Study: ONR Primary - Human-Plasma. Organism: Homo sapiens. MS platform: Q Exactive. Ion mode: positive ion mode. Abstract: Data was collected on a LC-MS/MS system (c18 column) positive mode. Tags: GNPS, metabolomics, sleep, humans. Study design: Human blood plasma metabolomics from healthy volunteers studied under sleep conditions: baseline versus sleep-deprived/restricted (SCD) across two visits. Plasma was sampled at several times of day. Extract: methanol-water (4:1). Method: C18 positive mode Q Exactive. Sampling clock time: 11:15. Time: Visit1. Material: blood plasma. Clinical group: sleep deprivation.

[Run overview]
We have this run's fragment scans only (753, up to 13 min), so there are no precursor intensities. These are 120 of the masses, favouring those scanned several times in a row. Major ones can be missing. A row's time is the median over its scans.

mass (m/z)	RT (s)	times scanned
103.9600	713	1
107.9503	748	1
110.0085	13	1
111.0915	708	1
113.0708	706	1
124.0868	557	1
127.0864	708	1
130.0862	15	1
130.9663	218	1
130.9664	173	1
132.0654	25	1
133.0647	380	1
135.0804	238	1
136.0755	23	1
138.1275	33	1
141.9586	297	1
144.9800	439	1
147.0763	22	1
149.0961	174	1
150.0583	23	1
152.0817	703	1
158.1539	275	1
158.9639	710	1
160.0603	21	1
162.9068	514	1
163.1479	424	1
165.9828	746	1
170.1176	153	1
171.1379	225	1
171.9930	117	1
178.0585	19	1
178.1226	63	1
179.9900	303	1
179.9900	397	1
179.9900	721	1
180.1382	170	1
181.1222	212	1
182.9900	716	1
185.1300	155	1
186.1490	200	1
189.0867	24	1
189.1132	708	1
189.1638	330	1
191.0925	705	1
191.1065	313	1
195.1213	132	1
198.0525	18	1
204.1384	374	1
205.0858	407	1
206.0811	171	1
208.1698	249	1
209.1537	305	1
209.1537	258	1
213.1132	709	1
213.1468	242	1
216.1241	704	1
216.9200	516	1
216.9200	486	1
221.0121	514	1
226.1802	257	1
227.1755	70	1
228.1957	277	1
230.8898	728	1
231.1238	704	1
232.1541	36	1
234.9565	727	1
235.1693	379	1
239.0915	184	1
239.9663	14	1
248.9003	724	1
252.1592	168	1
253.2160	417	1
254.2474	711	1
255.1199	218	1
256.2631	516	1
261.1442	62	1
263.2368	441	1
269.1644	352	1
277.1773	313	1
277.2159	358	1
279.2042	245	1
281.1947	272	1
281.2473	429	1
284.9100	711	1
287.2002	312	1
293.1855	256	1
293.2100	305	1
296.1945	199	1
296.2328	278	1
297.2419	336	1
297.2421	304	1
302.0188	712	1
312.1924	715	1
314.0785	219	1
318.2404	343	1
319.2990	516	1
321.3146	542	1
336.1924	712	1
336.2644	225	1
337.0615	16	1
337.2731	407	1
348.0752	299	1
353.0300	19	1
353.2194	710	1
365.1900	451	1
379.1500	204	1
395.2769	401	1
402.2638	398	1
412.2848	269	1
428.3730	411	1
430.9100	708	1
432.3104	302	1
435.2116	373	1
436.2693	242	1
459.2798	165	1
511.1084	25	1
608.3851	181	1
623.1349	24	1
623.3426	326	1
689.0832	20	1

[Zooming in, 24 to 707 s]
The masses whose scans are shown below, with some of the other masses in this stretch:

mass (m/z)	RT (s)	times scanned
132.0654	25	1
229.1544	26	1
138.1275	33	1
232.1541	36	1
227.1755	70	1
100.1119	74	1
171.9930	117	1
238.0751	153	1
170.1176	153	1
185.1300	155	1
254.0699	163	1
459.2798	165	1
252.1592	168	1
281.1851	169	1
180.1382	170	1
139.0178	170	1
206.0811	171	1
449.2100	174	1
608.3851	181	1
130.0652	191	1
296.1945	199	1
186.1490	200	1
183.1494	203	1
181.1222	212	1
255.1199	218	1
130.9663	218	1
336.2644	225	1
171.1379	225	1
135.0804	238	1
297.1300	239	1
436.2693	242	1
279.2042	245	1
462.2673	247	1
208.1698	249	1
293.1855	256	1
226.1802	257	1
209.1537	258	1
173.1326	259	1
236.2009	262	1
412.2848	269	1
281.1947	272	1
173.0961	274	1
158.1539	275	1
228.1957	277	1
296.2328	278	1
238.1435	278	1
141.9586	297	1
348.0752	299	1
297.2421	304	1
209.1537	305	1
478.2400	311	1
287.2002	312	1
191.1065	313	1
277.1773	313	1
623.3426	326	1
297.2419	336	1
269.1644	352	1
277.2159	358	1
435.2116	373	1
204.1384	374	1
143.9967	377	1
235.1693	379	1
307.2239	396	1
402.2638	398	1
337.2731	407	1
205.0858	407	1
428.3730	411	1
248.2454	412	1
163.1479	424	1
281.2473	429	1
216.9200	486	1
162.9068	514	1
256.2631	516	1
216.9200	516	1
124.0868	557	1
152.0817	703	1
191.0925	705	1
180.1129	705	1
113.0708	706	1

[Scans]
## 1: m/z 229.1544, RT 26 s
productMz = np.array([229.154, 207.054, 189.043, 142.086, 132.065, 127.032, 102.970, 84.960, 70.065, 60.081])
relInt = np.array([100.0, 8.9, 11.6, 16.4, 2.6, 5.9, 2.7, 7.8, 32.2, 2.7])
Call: [M]+ of C11H21N2O3; best candidate, uncertain: Tmap, CC(C(=O)N1CCCC1C(=O)[O-])[N+](C)(C)C. Estimated probability 0.65. Likely class: Carboxylic acids and derivatives. This scan alone may not settle the call.
Possible structures for C11H20N2O3 [M]+ (probability):
Tmap, CC(C(=O)N1CCCC1C(=O)[O-])[N+](C)(C)C (65%)
other (35%)
Annotated peaks:
229.154 C11H21N2O3+ (precursor)
142.086 C7H12NO2+ loss of C4H9NO
132.065 C5H10NO3+ loss of C6H11N
70.065 C4H8N+ loss of C7H13NO3
60.081 C3H10N+ loss of C8H11NO3

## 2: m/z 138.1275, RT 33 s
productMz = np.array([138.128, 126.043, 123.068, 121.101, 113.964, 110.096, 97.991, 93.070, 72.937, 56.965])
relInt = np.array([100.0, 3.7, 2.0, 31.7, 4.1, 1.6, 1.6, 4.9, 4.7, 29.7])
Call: The ion is C9H16N+.

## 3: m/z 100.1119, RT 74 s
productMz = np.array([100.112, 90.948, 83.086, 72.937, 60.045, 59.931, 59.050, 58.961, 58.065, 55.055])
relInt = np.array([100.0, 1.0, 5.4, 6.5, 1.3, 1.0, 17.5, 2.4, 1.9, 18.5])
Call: C6H14N+; most likely C6H13N as [M+H]+. No structure assigned.

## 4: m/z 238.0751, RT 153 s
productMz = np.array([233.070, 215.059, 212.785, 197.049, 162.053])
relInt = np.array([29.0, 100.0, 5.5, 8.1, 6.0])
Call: Likely metal adduct ion. Estimated probability 0.54.

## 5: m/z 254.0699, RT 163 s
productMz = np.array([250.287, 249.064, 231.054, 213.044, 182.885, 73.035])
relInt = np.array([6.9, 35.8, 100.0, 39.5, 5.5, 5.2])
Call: Likely metal adduct ion. Estimated probability 0.73.

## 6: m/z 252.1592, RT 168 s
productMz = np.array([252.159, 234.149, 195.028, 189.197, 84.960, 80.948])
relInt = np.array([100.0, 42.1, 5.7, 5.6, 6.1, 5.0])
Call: Tentative composition C14H22NO3+. Estimated probability 0.88.
Possible structures for C14H21NO3 [M+H]+ (probability):
(2,3-dimethoxyphenyl)-piperidin-4-ylmethanol, COc1cccc(C(O)C2CCNCC2)c1OC (35%)
other (65%)
Annotated peaks:
252.159 C14H22NO3+ (precursor)
234.149 C14H20NO2+ loss of H2O

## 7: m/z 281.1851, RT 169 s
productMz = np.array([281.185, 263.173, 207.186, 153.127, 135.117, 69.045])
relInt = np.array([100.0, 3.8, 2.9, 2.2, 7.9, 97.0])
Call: C15H25N2O3+; most likely C15H24N2O3 as [M+H]+. No structure assigned. Estimated probability 0.76.
Annotated peaks:
281.185 C15H25N2O3+ (precursor)
135.117 C10H15+ loss of C5H10N2O3
69.045 C3H5N2+

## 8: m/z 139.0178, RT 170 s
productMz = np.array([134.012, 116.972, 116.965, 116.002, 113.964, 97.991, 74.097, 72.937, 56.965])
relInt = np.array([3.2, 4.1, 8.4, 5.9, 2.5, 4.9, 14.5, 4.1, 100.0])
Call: Likely inorganic or metal-containing ion. Estimated probability 0.80.

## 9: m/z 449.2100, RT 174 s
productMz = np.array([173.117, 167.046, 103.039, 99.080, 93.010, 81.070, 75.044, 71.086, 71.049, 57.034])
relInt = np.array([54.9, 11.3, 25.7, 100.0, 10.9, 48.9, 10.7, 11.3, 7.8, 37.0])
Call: Low-mass fragments fit 173.117 C9H17O3+, 103.039 C4H7O3+, 99.080 C6H11O+, 81.070 C6H9+, 75.044 C3H7O2+, 71.086 C5H11+, 71.049 C4H7O+, 57.034 C3H5O+.

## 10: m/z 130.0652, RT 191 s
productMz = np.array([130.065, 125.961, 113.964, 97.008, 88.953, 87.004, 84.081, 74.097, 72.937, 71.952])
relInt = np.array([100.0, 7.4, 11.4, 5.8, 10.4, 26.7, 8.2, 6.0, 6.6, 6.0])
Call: The ion is C9H8N+. Possibly formed in the source.

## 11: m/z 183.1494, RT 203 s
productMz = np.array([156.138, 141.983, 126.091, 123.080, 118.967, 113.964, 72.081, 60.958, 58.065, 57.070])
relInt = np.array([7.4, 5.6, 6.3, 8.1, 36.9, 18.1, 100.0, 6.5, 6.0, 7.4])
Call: Tentative composition C10H19N2O+. Estimated probability 0.85.
Annotated peaks:
156.138 C9H18NO+ loss of HCN
126.091 C7H12NO+ loss of C3H7N
123.080 C8H11O+ loss of C2H8N2
72.081 C4H10N+ loss of C6H9NO
58.065 C3H8N+ loss of C7H11NO
57.070 C4H9+ loss of C6H10N2O

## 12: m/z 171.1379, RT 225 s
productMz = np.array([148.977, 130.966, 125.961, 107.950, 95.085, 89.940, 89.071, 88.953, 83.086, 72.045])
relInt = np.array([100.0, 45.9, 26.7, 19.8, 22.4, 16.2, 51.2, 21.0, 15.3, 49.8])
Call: C10H19O2+; most likely C10H18O2 as [M+H]+. No structure assigned. Some main peaks are unassigned, so the spectrum may be mixed.

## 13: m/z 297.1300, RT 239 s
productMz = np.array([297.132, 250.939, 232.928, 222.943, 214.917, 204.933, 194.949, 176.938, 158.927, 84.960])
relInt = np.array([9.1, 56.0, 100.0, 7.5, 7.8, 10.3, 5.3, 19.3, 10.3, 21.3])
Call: Likely inorganic or metal-containing ion. Estimated probability 0.80.

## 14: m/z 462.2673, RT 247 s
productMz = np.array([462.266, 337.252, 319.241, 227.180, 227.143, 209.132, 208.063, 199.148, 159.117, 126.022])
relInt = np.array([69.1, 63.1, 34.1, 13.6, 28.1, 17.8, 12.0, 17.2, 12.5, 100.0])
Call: Tentative composition C26H40NO4S+. Estimated probability 0.64.
Annotated peaks:
462.266 C26H40NO4S+ (precursor)
337.252 C24H33O+ loss of C2H7NO3S
319.241 C24H31+
227.180 C17H23+
227.143 C16H19O+
209.132 C16H17+
208.063 C7H14NO4S+
199.148 C15H19+
159.117 C12H15+
126.022 C2H8NO3S+

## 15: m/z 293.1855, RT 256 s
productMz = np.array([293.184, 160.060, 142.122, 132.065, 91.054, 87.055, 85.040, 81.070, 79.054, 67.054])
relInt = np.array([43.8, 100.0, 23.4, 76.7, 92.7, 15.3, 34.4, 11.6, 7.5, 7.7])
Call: Tentative composition C16H25N2O3+. The call may need more than this one scan. Estimated probability 0.60.
Possible structures for C16H24N2O3 [M+H]+ (probability):
CC(C)NCCCC(=O)NC(Cc1ccccc1)C(=O)O (26%)
CC(C)NCCCC(=O)NCC(C(=O)O)c1ccccc1 (7%)
other (67%)
Annotated peaks:
293.184 C16H25N2O3+ (precursor)
142.122 C8H16NO+ loss of C8H9NO2
132.065 C5H10NO3+ loss of C11H15N
91.054 C7H7+
87.055 C3H7N2O+
85.040 C3H5N2O+
81.070 C6H9+
79.054 C6H7+
67.054 C5H7+

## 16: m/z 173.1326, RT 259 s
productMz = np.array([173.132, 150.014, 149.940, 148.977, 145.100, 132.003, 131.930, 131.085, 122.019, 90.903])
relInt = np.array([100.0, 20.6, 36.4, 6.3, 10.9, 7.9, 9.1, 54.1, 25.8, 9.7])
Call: The ion is C13H17+. This scan alone may not settle the call.

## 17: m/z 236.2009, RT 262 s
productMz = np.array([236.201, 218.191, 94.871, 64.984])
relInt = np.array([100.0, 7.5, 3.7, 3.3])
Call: C15H26NO+; most likely C15H25NO as [M+H]+. No structure assigned. Estimated probability 0.73.
Possible structures for C15H25NO [M+H]+ (probability):
3-(2-adamantylmethyl)pyrrolidin-3-ol, OC1(CC2C3CC4CC(C3)CC2C4)CCNC1 (12%)
2-piperidin-4-yladamantan-2-ol, OC1(C2CCNCC2)C2CC3CC(C2)CC1C3 (3%)
other (85%)
Annotated peaks:
236.201 C15H26NO+ (precursor)
218.191 C15H24N+ loss of H2O

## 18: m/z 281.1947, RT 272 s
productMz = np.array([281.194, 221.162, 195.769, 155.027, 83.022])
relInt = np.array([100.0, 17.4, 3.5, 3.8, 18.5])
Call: Tentative composition C12H26N4NaO2+. Estimated probability 0.50.
Annotated peaks:
281.194 C12H26N4NaO2+ (precursor)
221.162 C11H22N2NaO+ loss of CH4N2O

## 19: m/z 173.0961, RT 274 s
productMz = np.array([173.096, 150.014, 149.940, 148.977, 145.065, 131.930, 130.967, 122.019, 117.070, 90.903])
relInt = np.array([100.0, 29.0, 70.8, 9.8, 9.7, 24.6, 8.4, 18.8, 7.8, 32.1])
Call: The ion is C12H13O+. This scan alone may not settle the call. Some main peaks are unassigned, so the spectrum may be mixed.

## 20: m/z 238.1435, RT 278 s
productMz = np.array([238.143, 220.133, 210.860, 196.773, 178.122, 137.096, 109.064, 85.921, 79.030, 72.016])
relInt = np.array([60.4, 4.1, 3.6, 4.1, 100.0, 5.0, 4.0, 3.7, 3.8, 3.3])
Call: C13H20NO3+; most likely C13H19NO3 as [M+H]+. No structure assigned. Estimated probability 0.83.
Annotated peaks:
238.143 C13H20NO3+ (precursor)
220.133 C13H18NO2+ loss of H2O
178.122 C11H16NO+ loss of C2H4O2
137.096 C9H13O+ loss of C4H7NO2
109.064 C7H9O+ loss of C6H11NO2

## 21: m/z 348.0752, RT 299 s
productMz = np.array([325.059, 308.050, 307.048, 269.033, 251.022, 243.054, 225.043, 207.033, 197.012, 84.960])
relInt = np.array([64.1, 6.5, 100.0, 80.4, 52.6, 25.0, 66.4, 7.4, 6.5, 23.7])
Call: Likely metal adduct ion. Estimated probability 0.64.

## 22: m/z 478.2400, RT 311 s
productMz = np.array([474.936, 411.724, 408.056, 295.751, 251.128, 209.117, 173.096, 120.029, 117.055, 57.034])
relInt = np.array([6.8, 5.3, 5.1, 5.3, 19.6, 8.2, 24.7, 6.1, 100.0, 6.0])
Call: Low-mass fragments fit 117.055 C5H9O3+, 57.034 C3H5O+. Ranked ion formulas (unconfirmed): C23H37NNaO8+ 0.23; C20H36N3O10+ 0.08.

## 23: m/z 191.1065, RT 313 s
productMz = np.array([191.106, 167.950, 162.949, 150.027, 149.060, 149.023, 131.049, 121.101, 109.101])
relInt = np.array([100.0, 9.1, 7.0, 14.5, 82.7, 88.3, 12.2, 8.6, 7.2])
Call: Tentative composition C12H15O2+.

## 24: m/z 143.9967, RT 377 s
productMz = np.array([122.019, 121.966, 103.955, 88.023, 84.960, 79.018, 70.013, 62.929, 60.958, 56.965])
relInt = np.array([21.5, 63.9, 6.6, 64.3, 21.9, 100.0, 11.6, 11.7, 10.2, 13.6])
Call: Low-mass fragments fit 79.018 C5H3O+.

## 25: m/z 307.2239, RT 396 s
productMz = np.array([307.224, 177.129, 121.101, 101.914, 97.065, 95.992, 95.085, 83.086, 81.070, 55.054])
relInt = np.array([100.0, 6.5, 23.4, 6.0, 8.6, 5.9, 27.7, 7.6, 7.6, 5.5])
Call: Low-mass fragments fit 97.065 C6H9O+, 95.085 C7H11+, 83.086 C6H11+, 81.070 C6H9+, 55.054 C4H7+.

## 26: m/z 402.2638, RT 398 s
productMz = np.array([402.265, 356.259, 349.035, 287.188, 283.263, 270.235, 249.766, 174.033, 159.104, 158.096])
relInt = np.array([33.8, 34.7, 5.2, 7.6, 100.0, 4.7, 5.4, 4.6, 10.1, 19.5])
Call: C24H36NO4+; most likely C24H35NO4 as [M+H]+. No structure assigned.

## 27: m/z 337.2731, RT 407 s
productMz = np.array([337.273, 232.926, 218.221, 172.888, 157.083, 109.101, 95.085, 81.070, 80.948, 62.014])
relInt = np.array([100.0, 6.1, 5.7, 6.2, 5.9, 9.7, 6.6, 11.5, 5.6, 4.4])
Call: C21H37O3+; most likely C21H36O3 as [M+H]+. No structure assigned.

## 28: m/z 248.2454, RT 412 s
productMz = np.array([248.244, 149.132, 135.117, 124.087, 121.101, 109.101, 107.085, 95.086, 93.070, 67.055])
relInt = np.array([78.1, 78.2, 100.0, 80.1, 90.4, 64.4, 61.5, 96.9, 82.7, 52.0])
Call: No annotation.

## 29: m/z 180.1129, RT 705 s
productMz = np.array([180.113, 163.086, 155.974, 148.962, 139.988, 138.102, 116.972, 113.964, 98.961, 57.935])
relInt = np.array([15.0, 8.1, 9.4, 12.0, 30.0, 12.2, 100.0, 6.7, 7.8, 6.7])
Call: Tentative composition C9H14N3O+. This scan alone may not settle the call. Some main peaks are unassigned, so the spectrum may be mixed.

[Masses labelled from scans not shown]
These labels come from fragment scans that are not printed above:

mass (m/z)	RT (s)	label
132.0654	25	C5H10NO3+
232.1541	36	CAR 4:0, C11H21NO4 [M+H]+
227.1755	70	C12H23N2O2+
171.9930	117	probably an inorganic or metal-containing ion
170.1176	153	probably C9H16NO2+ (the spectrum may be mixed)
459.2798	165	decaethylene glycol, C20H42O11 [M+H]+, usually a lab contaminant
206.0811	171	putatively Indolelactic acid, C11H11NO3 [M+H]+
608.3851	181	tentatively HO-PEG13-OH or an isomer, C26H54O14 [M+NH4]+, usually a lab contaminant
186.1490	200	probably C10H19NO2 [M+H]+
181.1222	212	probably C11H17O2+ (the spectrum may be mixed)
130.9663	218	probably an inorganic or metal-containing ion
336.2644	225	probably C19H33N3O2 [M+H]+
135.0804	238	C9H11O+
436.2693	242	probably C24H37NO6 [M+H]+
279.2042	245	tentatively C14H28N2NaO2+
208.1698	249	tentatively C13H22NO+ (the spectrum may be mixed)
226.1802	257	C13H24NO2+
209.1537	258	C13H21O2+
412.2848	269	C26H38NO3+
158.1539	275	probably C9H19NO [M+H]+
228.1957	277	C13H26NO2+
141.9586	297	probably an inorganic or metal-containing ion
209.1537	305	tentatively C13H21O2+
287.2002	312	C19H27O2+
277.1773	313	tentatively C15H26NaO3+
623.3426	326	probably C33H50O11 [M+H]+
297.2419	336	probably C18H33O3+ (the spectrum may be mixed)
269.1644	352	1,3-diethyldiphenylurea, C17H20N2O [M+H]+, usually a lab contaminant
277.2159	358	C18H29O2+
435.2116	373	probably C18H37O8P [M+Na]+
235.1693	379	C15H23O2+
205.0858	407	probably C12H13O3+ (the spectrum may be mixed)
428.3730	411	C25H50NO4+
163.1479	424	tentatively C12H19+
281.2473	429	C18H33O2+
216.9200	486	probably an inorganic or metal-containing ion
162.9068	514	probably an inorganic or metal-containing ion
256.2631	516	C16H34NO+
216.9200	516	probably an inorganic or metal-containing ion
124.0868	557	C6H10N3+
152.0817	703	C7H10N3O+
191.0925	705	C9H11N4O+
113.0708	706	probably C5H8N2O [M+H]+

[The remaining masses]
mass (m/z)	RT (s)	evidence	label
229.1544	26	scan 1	tentatively Tmap, C11H21N2O3 [M]+
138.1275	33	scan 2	probably C9H16N+
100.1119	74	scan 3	probably C6H13N [M+H]+
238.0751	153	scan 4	probably a metal adduct ion
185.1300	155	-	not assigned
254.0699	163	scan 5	probably a metal adduct ion
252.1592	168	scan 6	tentatively C14H22NO3+
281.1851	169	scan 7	probably C15H24N2O3 [M+H]+
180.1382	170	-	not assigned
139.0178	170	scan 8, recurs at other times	probably an inorganic or metal-containing ion (perhaps background, or a peak's tail)
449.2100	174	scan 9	not assigned
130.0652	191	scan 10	probably C9H8N+
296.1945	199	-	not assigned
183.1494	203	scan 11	tentatively C10H19N2O+
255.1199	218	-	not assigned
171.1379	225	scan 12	probably C10H18O2 [M+H]+ (the spectrum may be mixed)
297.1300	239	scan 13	probably an inorganic or metal-containing ion
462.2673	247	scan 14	tentatively C26H40NO4S+
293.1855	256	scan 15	tentatively C16H25N2O3+
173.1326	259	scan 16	probably C13H17+
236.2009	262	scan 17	probably C15H25NO [M+H]+
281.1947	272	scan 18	tentatively C12H26N4NaO2+
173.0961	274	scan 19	probably C12H13O+ (the spectrum may be mixed)
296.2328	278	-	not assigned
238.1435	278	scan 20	probably C13H19NO3 [M+H]+
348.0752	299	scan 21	probably a metal adduct ion
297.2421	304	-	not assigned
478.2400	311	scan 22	not assigned
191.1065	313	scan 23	tentatively C12H15O2+
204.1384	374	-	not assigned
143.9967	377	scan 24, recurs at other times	not assigned (perhaps background, or a peak's tail)
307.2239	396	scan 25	not assigned
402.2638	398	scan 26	probably C24H35NO4 [M+H]+
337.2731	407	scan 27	probably C21H36O3 [M+H]+
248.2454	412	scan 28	not assigned
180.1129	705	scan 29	tentatively C9H14N3O+ (the spectrum may be mixed)